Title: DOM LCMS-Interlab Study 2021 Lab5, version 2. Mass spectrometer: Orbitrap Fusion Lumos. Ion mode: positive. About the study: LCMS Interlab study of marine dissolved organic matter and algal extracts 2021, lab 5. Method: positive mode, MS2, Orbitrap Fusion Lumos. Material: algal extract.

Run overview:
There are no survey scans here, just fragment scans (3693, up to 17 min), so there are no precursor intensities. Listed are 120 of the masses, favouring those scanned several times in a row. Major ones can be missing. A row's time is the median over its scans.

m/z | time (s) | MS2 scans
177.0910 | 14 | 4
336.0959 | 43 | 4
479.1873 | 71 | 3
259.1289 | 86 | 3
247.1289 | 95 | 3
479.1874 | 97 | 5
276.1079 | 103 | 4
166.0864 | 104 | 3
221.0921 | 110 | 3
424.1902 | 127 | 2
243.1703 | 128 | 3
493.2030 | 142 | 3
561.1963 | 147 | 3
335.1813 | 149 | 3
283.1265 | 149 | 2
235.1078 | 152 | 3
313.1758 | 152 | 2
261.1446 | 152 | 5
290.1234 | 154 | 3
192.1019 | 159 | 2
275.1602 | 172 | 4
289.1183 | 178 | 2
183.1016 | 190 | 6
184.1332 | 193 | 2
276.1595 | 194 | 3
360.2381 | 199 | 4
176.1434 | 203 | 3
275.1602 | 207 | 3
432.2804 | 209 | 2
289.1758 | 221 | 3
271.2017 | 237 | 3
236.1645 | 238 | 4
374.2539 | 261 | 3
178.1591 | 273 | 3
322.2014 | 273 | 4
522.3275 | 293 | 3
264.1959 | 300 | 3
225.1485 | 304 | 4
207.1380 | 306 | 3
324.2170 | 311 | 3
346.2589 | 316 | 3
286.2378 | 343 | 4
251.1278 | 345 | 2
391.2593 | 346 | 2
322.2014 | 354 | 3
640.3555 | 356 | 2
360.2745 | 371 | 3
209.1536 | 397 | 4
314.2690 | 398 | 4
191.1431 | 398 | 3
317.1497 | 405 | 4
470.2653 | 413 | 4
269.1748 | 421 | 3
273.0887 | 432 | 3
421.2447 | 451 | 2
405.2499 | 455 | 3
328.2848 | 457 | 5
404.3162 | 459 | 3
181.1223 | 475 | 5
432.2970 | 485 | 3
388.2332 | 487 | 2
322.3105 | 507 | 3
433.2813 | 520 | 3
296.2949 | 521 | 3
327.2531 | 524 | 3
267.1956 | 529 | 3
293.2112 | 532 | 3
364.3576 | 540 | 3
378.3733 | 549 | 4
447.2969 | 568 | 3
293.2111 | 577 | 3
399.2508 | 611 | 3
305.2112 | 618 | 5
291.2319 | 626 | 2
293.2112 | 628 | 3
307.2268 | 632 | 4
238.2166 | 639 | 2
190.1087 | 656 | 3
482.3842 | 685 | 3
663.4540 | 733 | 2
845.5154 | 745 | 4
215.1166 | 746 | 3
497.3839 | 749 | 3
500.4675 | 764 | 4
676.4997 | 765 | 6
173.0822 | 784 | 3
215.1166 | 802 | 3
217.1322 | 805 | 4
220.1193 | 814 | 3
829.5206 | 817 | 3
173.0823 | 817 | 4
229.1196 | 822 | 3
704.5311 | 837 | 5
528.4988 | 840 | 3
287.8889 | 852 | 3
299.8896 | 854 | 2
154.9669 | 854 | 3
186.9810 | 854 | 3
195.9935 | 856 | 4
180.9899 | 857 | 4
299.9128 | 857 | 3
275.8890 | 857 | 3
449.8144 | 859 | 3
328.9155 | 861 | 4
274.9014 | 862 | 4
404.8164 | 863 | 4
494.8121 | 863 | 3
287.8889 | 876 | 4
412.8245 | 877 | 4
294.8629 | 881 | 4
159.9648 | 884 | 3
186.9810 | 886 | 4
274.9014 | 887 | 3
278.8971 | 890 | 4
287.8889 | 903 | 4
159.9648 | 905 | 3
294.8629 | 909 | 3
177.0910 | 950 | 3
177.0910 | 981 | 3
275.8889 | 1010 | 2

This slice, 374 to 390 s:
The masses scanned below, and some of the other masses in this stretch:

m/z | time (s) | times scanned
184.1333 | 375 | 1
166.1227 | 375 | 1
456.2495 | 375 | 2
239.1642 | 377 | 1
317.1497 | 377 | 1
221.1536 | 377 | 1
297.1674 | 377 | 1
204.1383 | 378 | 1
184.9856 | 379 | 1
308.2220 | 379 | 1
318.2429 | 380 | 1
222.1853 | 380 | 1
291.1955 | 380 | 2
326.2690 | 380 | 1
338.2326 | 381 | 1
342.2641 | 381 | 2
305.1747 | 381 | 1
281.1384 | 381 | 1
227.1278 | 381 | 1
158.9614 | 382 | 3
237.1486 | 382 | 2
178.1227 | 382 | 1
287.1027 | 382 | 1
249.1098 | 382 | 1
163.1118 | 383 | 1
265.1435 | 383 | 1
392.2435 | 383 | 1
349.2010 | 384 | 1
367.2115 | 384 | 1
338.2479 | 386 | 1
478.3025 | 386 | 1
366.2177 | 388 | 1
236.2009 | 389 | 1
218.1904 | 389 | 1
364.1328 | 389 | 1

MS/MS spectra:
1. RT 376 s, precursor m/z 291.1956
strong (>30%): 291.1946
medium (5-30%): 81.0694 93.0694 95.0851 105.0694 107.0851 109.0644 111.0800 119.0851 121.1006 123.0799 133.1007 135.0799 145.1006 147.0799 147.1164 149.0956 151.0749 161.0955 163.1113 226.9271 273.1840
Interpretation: Composition C18H27O3+; not identified further. (p = 1.00).
Peak formulas, by exact mass: 291.1946 C18H27O3+ (precursor) | 273.1840 C18H25O2+ (H2O lost) | 163.1113 C11H15O+ (C7H12O2 lost) | 161.0955 C11H13O+ (C7H14O2 lost) | 151.0749 C9H11O2+ (C9H16O lost) | 149.0956 C10H13O+ (C8H14O2 lost) | 147.1164 C11H15+ (C7H12O3 lost) | 147.0799 C10H11O+ (C8H16O2 lost) | 145.1006 C11H13+ (C7H14O3 lost) | 135.0799 C9H11O+ (C9H16O2 lost) | 133.1007 C10H13+ (C8H14O3 lost) | 123.0799 C8H11O+ (C10H16O2 lost) | 121.1006 C9H13+ (C9H14O3 lost) | 119.0851 C9H11+ (C9H16O3 lost) | 111.0800 C7H11O+ (C11H16O2 lost) | 109.0644 C7H9O+ (C11H18O2 lost) | 107.0851 C8H11+ (C10H16O3 lost) | 105.0694 C8H9+ (C10H18O3 lost) | 95.0851 C7H11+ (C11H16O3 lost) | 93.0694 C7H9+ (C11H18O3 lost) | 81.0694 C6H9+

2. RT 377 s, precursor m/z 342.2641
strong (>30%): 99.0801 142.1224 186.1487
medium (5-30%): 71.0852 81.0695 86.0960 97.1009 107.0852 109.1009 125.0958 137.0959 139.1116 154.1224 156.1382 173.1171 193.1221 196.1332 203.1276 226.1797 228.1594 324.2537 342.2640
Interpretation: Composition C19H36NO4+; not identified further. (p = 0.94).
Peak formulas, by exact mass: 342.2640 C19H36NO4+ (precursor) | 228.1594 C12H22NO3+ (C7H14O lost) | 226.1797 C13H24NO2+ (C6H12O2 lost) | 203.1276 C10H19O4+ (C9H17N lost) | 196.1332 C11H18NO2+ (C8H18O2 lost) | 186.1487 C10H20NO2+ (C9H16O2 lost) | 173.1171 C9H17O3+ (C10H19NO lost) | 156.1382 C9H18NO+ (C10H18O3 lost) | 154.1224 C9H16NO+ (C10H20O3 lost) | 142.1224 C8H16NO+ | 139.1116 C9H15O+ | 137.0959 C9H13O+ | 125.0958 C8H13O+ | 109.1009 C8H13+ | 107.0852 C8H11+ | 99.0801 C6H11O+ | 97.1009 C7H13+ | 86.0960 C5H12N+ | 81.0695 C6H9+ | 71.0852 C5H11+

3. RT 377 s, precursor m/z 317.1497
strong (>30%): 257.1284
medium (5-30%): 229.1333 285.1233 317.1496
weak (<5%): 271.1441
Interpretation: Composition C17H21N2O4+; not identified further. (p = 0.99).
Peak formulas, by exact mass: 317.1496 C17H21N2O4+ (precursor) | 285.1233 C16H17N2O3+ (CH4O lost) | 271.1441 C16H19N2O2+ (CH2O2 lost) | 257.1284 C15H17N2O2+ (C2H4O2 lost) | 229.1333 C14H17N2O+ (C3H4O3 lost)

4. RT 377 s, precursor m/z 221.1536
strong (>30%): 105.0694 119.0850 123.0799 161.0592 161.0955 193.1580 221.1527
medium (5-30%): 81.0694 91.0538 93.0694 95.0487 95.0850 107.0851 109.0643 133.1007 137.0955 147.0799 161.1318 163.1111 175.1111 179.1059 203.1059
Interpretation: Composition C14H21O2+; not identified further. (p = 1.00).
Peak formulas, by exact mass: 221.1527 C14H21O2+ (precursor) | 193.1580 C13H21O+ (CO lost) | 179.1059 C11H15O2+ (C3H6 lost) | 175.1111 C12H15O+ (C2H6O lost) | 163.1111 C11H15O+ (C3H6O lost) | 161.1318 C12H17+ (C2H4O2 lost) | 161.0955 C11H13O+ (C3H8O lost) | 147.0799 C10H11O+ (C4H10O lost) | 137.0955 C9H13O+ (C5H8O lost) | 133.1007 C10H13+ (C4H8O2 lost) | 123.0799 C8H11O+ (C6H10O lost) | 119.0850 C9H11+ (C5H10O2 lost) | 109.0643 C7H9O+ (C7H12O lost) | 107.0851 C8H11+ (C6H10O2 lost) | 105.0694 C8H9+ (C6H12O2 lost) | 95.0850 C7H11+ (C7H10O2 lost) | 95.0487 C6H7O+ (C8H14O lost) | 93.0694 C7H9+ (C7H12O2 lost) | 91.0538 C7H7+ (C7H14O2 lost) | 81.0694 C6H9+ (C8H12O2 lost)

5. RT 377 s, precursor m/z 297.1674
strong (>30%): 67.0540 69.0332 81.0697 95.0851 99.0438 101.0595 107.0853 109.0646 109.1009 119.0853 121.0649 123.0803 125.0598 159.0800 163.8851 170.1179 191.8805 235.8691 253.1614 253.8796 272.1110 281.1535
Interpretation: Ion formula probably C14H26NaO5+. The call may need more than this one scan. (p = 0.76).
Peak formulas, by exact mass: 159.0800 C11H11O+ | 125.0598 C7H9O2+ | 123.0803 C8H11O+ | 121.0649 C8H9O+ | 119.0853 C9H11+ | 109.1009 C8H13+ (C6H13NaO5 lost) | 109.0646 C7H9O+ | 107.0853 C8H11+ | 101.0595 C5H9O2+ (C9H17NaO3 lost) | 99.0438 C5H7O2+ (C9H19NaO3 lost) | 95.0851 C7H11+ | 81.0697 C6H9+ | 69.0332 C4H5O+ | 67.0540 C5H7+

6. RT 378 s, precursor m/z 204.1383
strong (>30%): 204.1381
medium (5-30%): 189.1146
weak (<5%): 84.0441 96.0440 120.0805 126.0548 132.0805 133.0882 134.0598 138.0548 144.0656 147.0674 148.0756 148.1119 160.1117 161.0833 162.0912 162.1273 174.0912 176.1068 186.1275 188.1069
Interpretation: Composition C13H18NO+; not identified further. (p = 1.00).
Peak formulas, by exact mass: 204.1381 C13H18NO+ (precursor) | 189.1146 C12H15NO+• | 188.1069 C12H14NO+ (CH4 lost) | 186.1275 C13H16N+ (H2O lost) | 176.1068 C11H14NO+ (C2H4 lost) | 174.0912 C11H12NO+ (C2H6 lost) | 162.1273 C11H16N+ (C2H2O lost) | 162.0912 C10H12NO+ (C3H6 lost) | 160.1117 C11H14N+ (C2H4O lost) | 148.1119 C10H14N+ (C3H4O lost) | 148.0756 C9H10NO+ (C4H8 lost) | 134.0598 C8H8NO+ (C5H10 lost) | 132.0805 C9H10N+ (C4H8O lost) | 120.0805 C8H10N+ (C5H8O lost) | 96.0440 C5H6NO+ (C8H12 lost) | 84.0441 C4H6NO+ (C9H12 lost)

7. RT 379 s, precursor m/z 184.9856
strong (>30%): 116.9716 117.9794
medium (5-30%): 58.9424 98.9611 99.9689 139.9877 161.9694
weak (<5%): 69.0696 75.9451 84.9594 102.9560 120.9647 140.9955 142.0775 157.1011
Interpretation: Likely inorganic or metal-containing ion. (p = 0.80)

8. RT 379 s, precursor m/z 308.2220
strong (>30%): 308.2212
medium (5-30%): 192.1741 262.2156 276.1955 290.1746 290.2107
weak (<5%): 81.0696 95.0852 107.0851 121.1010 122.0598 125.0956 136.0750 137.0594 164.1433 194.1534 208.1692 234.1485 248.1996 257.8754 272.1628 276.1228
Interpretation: Ion C18H30NO3+, likely [M+H]+ of C18H29NO3; structure open. (p = 0.84).
Peak formulas, by exact mass: 308.2212 C18H30NO3+ (precursor) | 290.2107 C18H28NO2+ (H2O lost) | 276.1955 C17H26NO2+ (CH4O lost) | 262.2156 C17H28NO+ (CH2O2 lost) | 248.1996 C16H26NO+ (C2H4O2 lost) | 234.1485 C14H20NO2+ (C4H10O lost) | 208.1692 C13H22NO+ (C5H8O2 lost) | 194.1534 C12H20NO+ (C6H10O2 lost) | 192.1741 C13H22N+ (C5H8O3 lost) | 164.1433 C11H18N+ (C7H12O3 lost) | 137.0594 C8H9O2+ (C10H21NO lost) | 136.0750 C8H10NO+ (C10H20O2 lost) | 125.0956 C8H13O+ (C10H17NO2 lost) | 122.0598 C7H8NO+ (C11H22O2 lost) | 121.1010 C9H13+ (C9H17NO3 lost) | 107.0851 C8H11+ | 95.0852 C7H11+ | 81.0696 C6H9+

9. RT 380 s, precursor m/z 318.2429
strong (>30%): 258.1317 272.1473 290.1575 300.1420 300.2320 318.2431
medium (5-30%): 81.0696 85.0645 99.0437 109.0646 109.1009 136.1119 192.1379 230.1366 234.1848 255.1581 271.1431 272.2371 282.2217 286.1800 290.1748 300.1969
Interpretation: Ion C20H32NO2+, likely [M+H]+ of C20H31NO2; structure open.

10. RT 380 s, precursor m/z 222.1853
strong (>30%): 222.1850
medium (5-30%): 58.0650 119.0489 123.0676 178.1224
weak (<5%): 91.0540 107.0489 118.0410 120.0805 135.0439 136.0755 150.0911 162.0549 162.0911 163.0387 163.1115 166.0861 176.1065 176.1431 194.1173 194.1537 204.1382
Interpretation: Ion C14H24NO+, likely [M+H]+ of C14H23NO; structure open. (p = 0.81).
Peak formulas, by exact mass: 222.1850 C14H24NO+ (precursor) | 194.1537 C12H20NO+ (C2H4 lost) | 178.1224 C11H16NO+ (C3H8 lost) | 176.1431 C12H18N+ (C2H6O lost) | 163.1115 C11H15O+ (C3H9N lost) | 150.0911 C9H12NO+ (C5H12 lost) | 136.0755 C8H10NO+ (C6H14 lost) | 123.0676 C7H9NO+• | 120.0805 C8H10N+ (C6H14O lost) | 119.0489 C8H7O+ | 107.0489 C7H7O+ (C7H17N lost) | 91.0540 C7H7+ (C7H17NO lost) | 58.0650 C3H8N+ (C11H16O lost)

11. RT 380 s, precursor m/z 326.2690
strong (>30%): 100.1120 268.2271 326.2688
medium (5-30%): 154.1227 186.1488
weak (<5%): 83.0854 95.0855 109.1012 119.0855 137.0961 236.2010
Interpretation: Composition C19H36NO3+; not identified further. (p = 0.99).
Peak formulas, by exact mass: 326.2688 C19H36NO3+ (precursor) | 268.2271 C16H30NO2+ (C3H6O lost) | 236.2010 C15H26NO+ (C4H10O2 lost) | 186.1488 C10H20NO2+ (C9H16O lost) | 154.1227 C9H16NO+ (C10H20O2 lost) | 109.1012 C8H13+ | 100.1120 C6H14N+

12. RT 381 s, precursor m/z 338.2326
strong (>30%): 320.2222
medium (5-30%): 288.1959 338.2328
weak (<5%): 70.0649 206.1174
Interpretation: Ion C19H32NO4+, likely [M+H]+ of C19H31NO4; structure open. (p = 0.97).
Possible structures for C19H31NO4 [M+H]+ (probability): CCCCCC(O)C=Cc1ocnc1CCCCCCC(=O)OC (0.48) | COC1CCC2CC3N(C)CCC4(C(C)C(=O)CCC34O)C2C1O (0.03) | none of these (0.49)
Peak formulas, by exact mass: 338.2328 C19H32NO4+ (precursor) | 320.2222 C19H30NO3+ (H2O lost) | 288.1959 C18H26NO2+

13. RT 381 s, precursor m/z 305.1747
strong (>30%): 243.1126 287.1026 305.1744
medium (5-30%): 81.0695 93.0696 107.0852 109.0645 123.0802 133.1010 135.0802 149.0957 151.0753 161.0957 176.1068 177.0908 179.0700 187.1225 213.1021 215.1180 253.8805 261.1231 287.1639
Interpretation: Ion formula probably C18H25O4+.

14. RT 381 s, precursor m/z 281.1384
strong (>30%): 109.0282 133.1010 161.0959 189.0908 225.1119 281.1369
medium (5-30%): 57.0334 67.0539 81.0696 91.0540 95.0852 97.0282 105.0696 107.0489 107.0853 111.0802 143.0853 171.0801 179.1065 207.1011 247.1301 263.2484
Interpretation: Composition C15H21O5+; not identified further. (p = 1.00).
Peak formulas, by exact mass: 281.1369 C15H21O5+ (precursor) | 225.1119 C12H17O4+ (C3H4O lost) | 207.1011 C12H15O3+ (C3H6O2 lost) | 189.0908 C12H13O2+ (C3H8O3 lost) | 179.1065 C11H15O2+ (C4H6O3 lost) | 171.0801 C12H11O+ | 161.0959 C11H13O+ (C4H8O4 lost) | 143.0853 C11H11+ (C4H10O5 lost) | 133.1010 C10H13+ (C5H8O5 lost) | 111.0802 C7H11O+ (C8H10O4 lost) | 109.0282 C6H5O2+ (C9H16O3 lost) | 107.0853 C8H11+ (C7H10O5 lost) | 107.0489 C7H7O+ (C8H14O4 lost) | 105.0696 C8H9+ (C7H12O5 lost) | 97.0282 C5H5O2+ (C10H16O3 lost) | 95.0852 C7H11+ (C8H10O5 lost) | 91.0540 C7H7+ (C8H14O5 lost) | 81.0696 C6H9+ | 67.0539 C5H7+ | 57.0334 C3H5O+

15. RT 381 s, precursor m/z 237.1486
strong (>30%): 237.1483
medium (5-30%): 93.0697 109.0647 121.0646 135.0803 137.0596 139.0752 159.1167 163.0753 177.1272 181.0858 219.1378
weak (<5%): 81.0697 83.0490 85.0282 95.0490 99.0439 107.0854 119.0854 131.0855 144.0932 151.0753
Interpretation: Composition C14H21O3+; not identified further. (p = 1.00).
Peak formulas, by exact mass: 237.1483 C14H21O3+ (precursor) | 219.1378 C14H19O2+ (H2O lost) | 181.0858 C10H13O3+ (C4H8 lost) | 177.1272 C12H17O+ (C2H4O2 lost) | 163.0753 C10H11O2+ (C4H10O lost) | 159.1167 C12H15+ (C2H6O3 lost) | 151.0753 C9H11O2+ (C5H10O lost) | 144.0932 C11H12+• | 139.0752 C8H11O2+ (C6H10O lost) | 137.0596 C8H9O2+ (C6H12O lost) | 135.0803 C9H11O+ (C5H10O2 lost) | 131.0855 C10H11+ (C4H10O3 lost) | 121.0646 C8H9O+ (C6H12O2 lost) | 119.0854 C9H11+ (C5H10O3 lost) | 109.0647 C7H9O+ (C7H12O2 lost) | 107.0854 C8H11+ (C6H10O3 lost) | 99.0439 C5H7O2+ (C9H14O lost) | 95.0490 C6H7O+ (C8H14O2 lost) | 93.0697 C7H9+ (C7H12O3 lost) | 85.0282 C4H5O2+ (C10H16O lost) | 83.0490 C5H7O+ (C9H14O2 lost) | 81.0697 C6H9+ (C8H12O3 lost)

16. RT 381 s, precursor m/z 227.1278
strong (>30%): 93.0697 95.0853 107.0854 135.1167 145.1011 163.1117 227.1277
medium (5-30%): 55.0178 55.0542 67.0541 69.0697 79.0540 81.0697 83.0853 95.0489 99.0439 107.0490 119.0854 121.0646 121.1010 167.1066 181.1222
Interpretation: Ion C12H19O4+, likely [M+H]+ of C12H18O4; structure open. (p = 0.91).
Peak formulas, by exact mass: 227.1277 C12H19O4+ (precursor) | 181.1222 C11H17O2+ (CH2O2 lost) | 167.1066 C10H15O2+ (C2H4O2 lost) | 163.1117 C11H15O+ (CH2O2 + H2O lost) | 145.1011 C11H13+ | 135.1167 C10H15+ (C2H4O4 lost) | 121.1010 C9H13+ (C3H6O4 lost) | 121.0646 C8H9O+ (C4H10O3 lost) | 119.0854 C9H11+ (C3H8O4 lost) | 107.0854 C8H11+ (C4H8O4 lost) | 107.0490 C7H7O+ (C5H12O3 lost) | 99.0439 C5H7O2+ (C7H12O2 lost) | 95.0853 C7H11+ (C5H8O4 lost) | 95.0489 C6H7O+ (C6H12O3 lost) | 93.0697 C7H9+ (C5H10O4 lost) | 83.0853 C6H11+ (C6H8O4 lost) | 81.0697 C6H9+ (C6H10O4 lost) | 79.0540 C6H7+ (C6H12O4 lost) | 69.0697 C5H9+ (C7H10O4 lost) | 67.0541 C5H7+ (C7H12O4 lost) | 55.0542 C4H7+ (C8H12O4 lost) | 55.0178 C3H3O+ (C9H16O3 lost)

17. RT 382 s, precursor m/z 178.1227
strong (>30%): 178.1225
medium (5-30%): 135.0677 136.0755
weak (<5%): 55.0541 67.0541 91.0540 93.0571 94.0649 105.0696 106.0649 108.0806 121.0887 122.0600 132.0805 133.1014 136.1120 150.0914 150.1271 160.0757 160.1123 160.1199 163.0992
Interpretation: Composition C11H16NO+; not identified further. (p = 1.00).
Peak formulas, by exact mass: 178.1225 C11H16NO+ (precursor) | 160.1123 C11H14N+ (H2O lost) | 150.1271 C10H16N+ (CO lost) | 150.0914 C9H12NO+ (C2H4 lost) | 136.1120 C9H14N+ (C2H2O lost) | 136.0755 C8H10NO+ (C3H6 lost) | 135.0677 C8H9NO+• | 133.1014 C10H13+ (CH3NO lost) | 132.0805 C9H10N+ (C2H6O lost) | 122.0600 C7H8NO+ (C4H8 lost) | 108.0806 C7H10N+ (C4H6O lost) | 106.0649 C7H8N+ (C4H8O lost) | 105.0696 C8H9+ (C3H7NO lost) | 94.0649 C6H8N+ (C5H8O lost) | 93.0571 C6H7N+• | 91.0540 C7H7+ (C4H9NO lost) | 67.0541 C5H7+ (C6H9NO lost) | 55.0541 C4H7+ (C7H9NO lost)

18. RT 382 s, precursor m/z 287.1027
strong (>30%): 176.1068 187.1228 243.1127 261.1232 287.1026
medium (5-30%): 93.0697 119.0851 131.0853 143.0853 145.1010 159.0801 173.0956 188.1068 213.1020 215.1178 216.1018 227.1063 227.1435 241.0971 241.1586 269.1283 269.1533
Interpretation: Composition C15H15N2O4+; not identified further. (p = 0.96).
Peak formulas, by exact mass: 287.1026 C15H15N2O4+ (precursor) | 243.1127 C14H15N2O2+ (CO2 lost) | 241.0971 C14H13N2O2+ (CH2O2 lost) | 216.1018 C13H14NO2+ (C2HNO2 lost) | 215.1178 C13H15N2O+ (C2O3 lost) | 213.1020 C13H13N2O+ (C2H2O3 lost) | 188.1068 C12H14NO+ (C3HNO3 lost) | 187.1228 C12H15N2+ (C3O4 lost) | 173.0956 C12H13O+ (C3H2N2O3 lost) | 159.0801 C11H11O+ (C4H4N2O3 lost) | 145.1010 C11H13+ (C4H2N2O4 lost) | 143.0853 C11H11+ (C4H4N2O4 lost) | 131.0853 C10H11+ (C5H4N2O4 lost) | 119.0851 C9H11+ (C6H4N2O4 lost) | 93.0697 C7H9+ (C8H6N2O4 lost)

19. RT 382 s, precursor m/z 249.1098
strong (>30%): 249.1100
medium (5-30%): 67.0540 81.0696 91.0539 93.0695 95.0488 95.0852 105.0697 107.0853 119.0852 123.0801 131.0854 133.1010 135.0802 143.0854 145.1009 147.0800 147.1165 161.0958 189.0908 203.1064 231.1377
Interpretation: Ion C12H18NaO4+, likely [M+Na]+ of C12H18O4; structure open. This scan alone may not settle the call. (p = 0.87).
Peak formulas, by exact mass: 249.1100 C12H18NaO4+ (precursor) | 189.0908 C12H13O2+ | 161.0958 C11H13O+ | 147.1165 C11H15+ (CH3NaO4 lost) | 147.0800 C10H11O+ | 145.1009 C11H13+ | 143.0854 C11H11+ | 135.0802 C9H11O+ (C3H7NaO3 lost) | 133.1010 C10H13+ (C2H5NaO4 lost) | 131.0854 C10H11+ | 123.0801 C8H11O+ (C4H7NaO3 lost) | 119.0852 C9H11+ (C3H7NaO4 lost) | 107.0853 C8H11+ (C4H7NaO4 lost) | 105.0697 C8H9+ (C4H9NaO4 lost) | 95.0852 C7H11+ (C5H7NaO4 lost) | 95.0488 C6H7O+ (C6H11NaO3 lost) | 93.0695 C7H9+ (C5H9NaO4 lost) | 91.0539 C7H7+ (C5H11NaO4 lost) | 81.0696 C6H9+ (C6H9NaO4 lost) | 67.0540 C5H7+ (C7H11NaO4 lost)

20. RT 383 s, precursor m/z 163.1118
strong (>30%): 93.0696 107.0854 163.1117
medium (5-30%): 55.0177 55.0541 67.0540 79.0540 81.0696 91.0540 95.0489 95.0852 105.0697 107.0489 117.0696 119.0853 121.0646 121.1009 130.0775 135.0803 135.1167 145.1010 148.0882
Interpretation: Composition C11H15O+; not identified further. (p = 1.00).
Peak formulas, by exact mass: 163.1117 C11H15O+ (precursor) | 148.0882 C10H12O+• | 145.1010 C11H13+ (H2O lost) | 135.1167 C10H15+ (CO lost) | 135.0803 C9H11O+ (C2H4 lost) | 130.0775 C10H10+• | 121.1009 C9H13+ (C2H2O lost) | 121.0646 C8H9O+ (C3H6 lost) | 119.0853 C9H11+ (C2H4O lost) | 117.0696 C9H9+ (C2H6O lost) | 107.0854 C8H11+ (C3H4O lost) | 107.0489 C7H7O+ (C4H8 lost) | 105.0697 C8H9+ (C3H6O lost) | 95.0852 C7H11+ (C4H4O lost) | 95.0489 C6H7O+ (C5H8 lost) | 93.0696 C7H9+ (C4H6O lost) | 91.0540 C7H7+ (C4H8O lost) | 81.0696 C6H9+ (C5H6O lost) | 79.0540 C6H7+ (C5H8O lost) | 67.0540 C5H7+ (C6H8O lost) | 55.0541 C4H7+ (C7H8O lost) | 55.0177 C3H3O+ (C8H12 lost)

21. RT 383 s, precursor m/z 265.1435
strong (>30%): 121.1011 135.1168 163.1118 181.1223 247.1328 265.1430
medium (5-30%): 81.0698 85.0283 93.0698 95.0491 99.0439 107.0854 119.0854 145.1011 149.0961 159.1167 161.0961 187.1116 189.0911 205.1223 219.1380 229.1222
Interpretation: Composition C15H21O4+; not identified further. (p = 1.00).
Peak formulas, by exact mass: 265.1430 C15H21O4+ (precursor) | 247.1328 C15H19O3+ (H2O lost) | 229.1222 C15H17O2+ (2 H2O lost) | 219.1380 C14H19O2+ (CH2O2 lost) | 205.1223 C13H17O2+ (C2H4O2 lost) | 189.0911 C12H13O2+ (C3H8O2 lost) | 187.1116 C13H15O+ (C2H6O3 lost) | 181.1223 C11H17O2+ (C4H4O2 lost) | 163.1118 C11H15O+ (C4H6O3 lost) | 161.0961 C11H13O+ (C4H8O3 lost) | 159.1167 C12H15+ (C3H6O4 lost) | 149.0961 C10H13O+ (C5H8O3 lost) | 145.1011 C11H13+ (C4H8O4 lost) | 135.1168 C10H15+ (C5H6O4 lost) | 121.1011 C9H13+ (C6H8O4 lost) | 119.0854 C9H11+ (C6H10O4 lost) | 107.0854 C8H11+ (C7H10O4 lost) | 99.0439 C5H7O2+ (C10H14O2 lost) | 95.0491 C6H7O+ (C9H14O3 lost) | 93.0698 C7H9+ (C8H12O4 lost) | 85.0283 C4H5O2+ (C11H16O2 lost) | 81.0698 C6H9+ (C9H12O4 lost)

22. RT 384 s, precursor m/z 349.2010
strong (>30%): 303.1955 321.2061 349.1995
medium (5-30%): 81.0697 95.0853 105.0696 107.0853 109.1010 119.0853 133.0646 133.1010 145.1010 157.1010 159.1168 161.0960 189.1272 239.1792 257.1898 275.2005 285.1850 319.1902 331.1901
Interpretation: Composition C20H29O5+; not identified further. (p = 1.00).
Peak formulas, by exact mass: 349.1995 C20H29O5+ (precursor) | 331.1901 C20H27O4+ (H2O lost) | 321.2061 C19H29O4+ (CO lost) | 319.1902 C19H27O4+ (CH2O lost) | 303.1955 C19H27O3+ (CH2O2 lost) | 285.1850 C19H25O2+ (CH2O2 + H2O lost) | 275.2005 C18H27O2+ (C2H2O3 lost) | 257.1898 C18H25O+ (C2H4O4 lost) | 239.1792 C18H23+ (C2H6O5 lost) | 189.1272 C13H17O+ (C7H12O4 lost) | 161.0960 C11H13O+ (C9H16O4 lost) | 159.1168 C12H15+ (C8H14O5 lost) | 157.1010 C12H13+ (C8H16O5 lost) | 145.1010 C11H13+ | 133.1010 C10H13+ | 133.0646 C9H9O+ | 119.0853 C9H11+ | 109.1010 C8H13+ | 107.0853 C8H11+ | 105.0696 C8H9+ | 95.0853 C7H11+ | 81.0697 C6H9+

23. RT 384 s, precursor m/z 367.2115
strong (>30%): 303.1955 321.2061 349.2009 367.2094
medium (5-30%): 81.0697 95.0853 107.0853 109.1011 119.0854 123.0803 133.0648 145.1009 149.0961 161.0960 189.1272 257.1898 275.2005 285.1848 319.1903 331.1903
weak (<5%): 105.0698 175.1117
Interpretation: Ion C20H31O6+, likely [M+H]+ of C20H30O6; structure open. (p = 0.90).
Peak formulas, by exact mass: 367.2094 C20H31O6+ (precursor) | 349.2009 C20H29O5+ (H2O lost) | 331.1903 C20H27O4+ (2 H2O lost) | 321.2061 C19H29O4+ (CH2O2 lost) | 319.1903 C19H27O4+ (CH4O2 lost) | 303.1955 C19H27O3+ (CH2O2 + H2O lost) | 285.1848 C19H25O2+ | 275.2005 C18H27O2+ (C2H4O4 lost) | 257.1898 C18H25O+ (C2H6O5 lost) | 189.1272 C13H17O+ (C7H14O5 lost) | 175.1117 C12H15O+ (C8H16O5 lost) | 161.0960 C11H13O+ | 149.0961 C10H13O+ | 145.1009 C11H13+ | 133.0648 C9H9O+ | 123.0803 C8H11O+ | 119.0854 C9H11+ | 109.1011 C8H13+ | 107.0853 C8H11+ | 105.0698 C8H9+ | 95.0853 C7H11+ | 81.0697 C6H9+

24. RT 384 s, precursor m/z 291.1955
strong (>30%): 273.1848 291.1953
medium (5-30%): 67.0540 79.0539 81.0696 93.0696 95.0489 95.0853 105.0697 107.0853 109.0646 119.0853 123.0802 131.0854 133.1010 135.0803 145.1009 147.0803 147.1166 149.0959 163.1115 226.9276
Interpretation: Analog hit: 8-[3-oxo-2-[(E)-pent-2-enyl]cyclopenten-1-yl]octanoic acid | CCC=CCC1=C(CCCCCCCC(=O)O)CCC1=O | [M+H]+ | delta -2.0157 | -H2. (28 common, 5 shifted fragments) Likely C18H26O3, observed as [M+H]+. Most simply two fewer hydrogens (one more ring or double bond), position undetermined. The link is tentative.
Peak formulas, by exact mass: 291.1953 C18H27O3+ (precursor) | 273.1848 C18H25O2+ (H2O lost) | 163.1115 C11H15O+ (C7H12O2 lost) | 149.0959 C10H13O+ (C8H14O2 lost) | 147.1166 C11H15+ (C7H12O3 lost) | 147.0803 C10H11O+ (C8H16O2 lost) | 145.1009 C11H13+ (C7H14O3 lost) | 135.0803 C9H11O+ (C9H16O2 lost) | 133.1010 C10H13+ (C8H14O3 lost) | 131.0854 C10H11+ (C8H16O3 lost) | 123.0802 C8H11O+ (C10H16O2 lost) | 119.0853 C9H11+ (C9H16O3 lost) | 109.0646 C7H9O+ (C11H18O2 lost) | 107.0853 C8H11+ (C10H16O3 lost) | 105.0697 C8H9+ (C10H18O3 lost) | 95.0853 C7H11+ (C11H16O3 lost) | 95.0489 C6H7O+ (C12H20O2 lost) | 93.0696 C7H9+ (C11H18O3 lost) | 81.0696 C6H9+ | 79.0539 C6H7+

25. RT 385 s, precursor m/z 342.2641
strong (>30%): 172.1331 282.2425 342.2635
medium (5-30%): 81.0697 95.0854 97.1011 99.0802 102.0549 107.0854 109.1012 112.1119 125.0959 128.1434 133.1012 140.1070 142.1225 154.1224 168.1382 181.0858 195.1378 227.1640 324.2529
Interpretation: Composition C19H36NO4+; not identified further. (p = 0.99).
Peak formulas, by exact mass: 342.2635 C19H36NO4+ (precursor) | 324.2529 C19H34NO3+ (H2O lost) | 282.2425 C17H32NO2+ (C2H4O2 lost) | 227.1640 C13H23O3+ (C6H13NO lost) | 195.1378 C12H19O2+ (C7H17NO2 lost) | 181.0858 C10H13O3+ | 172.1331 C9H18NO2+ (C10H18O2 lost) | 168.1382 C10H18NO+ (C9H18O3 lost) | 154.1224 C9H16NO+ (C10H20O3 lost) | 142.1225 C8H16NO+ | 140.1070 C8H14NO+ | 133.1012 C10H13+ | 128.1434 C8H18N+ | 125.0959 C8H13O+ | 112.1119 C7H14N+ | 109.1012 C8H13+ | 107.0854 C8H11+ | 102.0549 C4H8NO2+ | 99.0802 C6H11O+ | 97.1011 C7H13+ | 95.0854 C7H11+ | 81.0697 C6H9+

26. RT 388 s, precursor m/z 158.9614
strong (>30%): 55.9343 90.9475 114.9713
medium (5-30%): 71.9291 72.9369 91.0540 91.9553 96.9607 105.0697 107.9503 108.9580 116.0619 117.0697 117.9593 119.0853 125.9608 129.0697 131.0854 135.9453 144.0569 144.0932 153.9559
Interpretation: Likely salt cluster ion. (p = 0.80)

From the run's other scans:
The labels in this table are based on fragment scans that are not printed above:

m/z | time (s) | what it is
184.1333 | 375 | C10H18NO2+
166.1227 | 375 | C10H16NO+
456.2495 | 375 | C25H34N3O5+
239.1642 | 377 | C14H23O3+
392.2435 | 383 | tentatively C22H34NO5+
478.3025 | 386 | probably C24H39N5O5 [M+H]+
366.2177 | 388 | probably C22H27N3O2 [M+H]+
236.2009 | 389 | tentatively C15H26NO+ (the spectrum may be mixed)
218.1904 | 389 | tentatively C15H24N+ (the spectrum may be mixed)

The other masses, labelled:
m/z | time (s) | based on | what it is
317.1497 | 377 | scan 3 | C17H21N2O4+
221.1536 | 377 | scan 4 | C14H21O2+
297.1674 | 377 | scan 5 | tentatively C14H26NaO5+
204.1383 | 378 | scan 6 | C13H18NO+
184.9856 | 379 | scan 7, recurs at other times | probably an inorganic or metal-containing ion (perhaps background, or a peak's tail)
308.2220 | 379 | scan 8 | probably C18H29NO3 [M+H]+
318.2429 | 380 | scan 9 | probably C20H31NO2 [M+H]+
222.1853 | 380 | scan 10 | probably C14H23NO [M+H]+
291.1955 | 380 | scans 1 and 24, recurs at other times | probably C18H26O3 [M+H]+ (perhaps background, or a peak's tail)
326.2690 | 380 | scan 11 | C19H36NO3+
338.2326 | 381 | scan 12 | probably C19H31NO4 [M+H]+
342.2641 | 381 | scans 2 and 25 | C19H36NO4+
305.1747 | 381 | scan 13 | tentatively C18H25O4+
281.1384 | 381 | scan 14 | C15H21O5+
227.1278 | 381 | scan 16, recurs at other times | probably C12H18O4 [M+H]+ (perhaps background, or a peak's tail)
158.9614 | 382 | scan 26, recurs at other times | probably a salt cluster ion (perhaps background, or a peak's tail)
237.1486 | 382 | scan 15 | C14H21O3+
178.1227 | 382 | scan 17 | C11H16NO+
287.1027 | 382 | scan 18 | C15H15N2O4+
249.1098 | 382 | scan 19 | probably C12H18O4 [M+Na]+
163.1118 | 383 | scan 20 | C11H15O+
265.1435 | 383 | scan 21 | C15H21O4+
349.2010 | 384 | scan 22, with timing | probably [M+H-H2O]+ of the molecule that gives 367.2115 (C20H30O6)
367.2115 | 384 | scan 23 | probably C20H30O6 [M+H]+
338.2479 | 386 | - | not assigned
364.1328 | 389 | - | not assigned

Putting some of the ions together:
- At 384 s, 2 masses probably come from one molecule, C20H30O6: 367.2115 [M+H]+ and 349.2010 [M+H-H2O]+.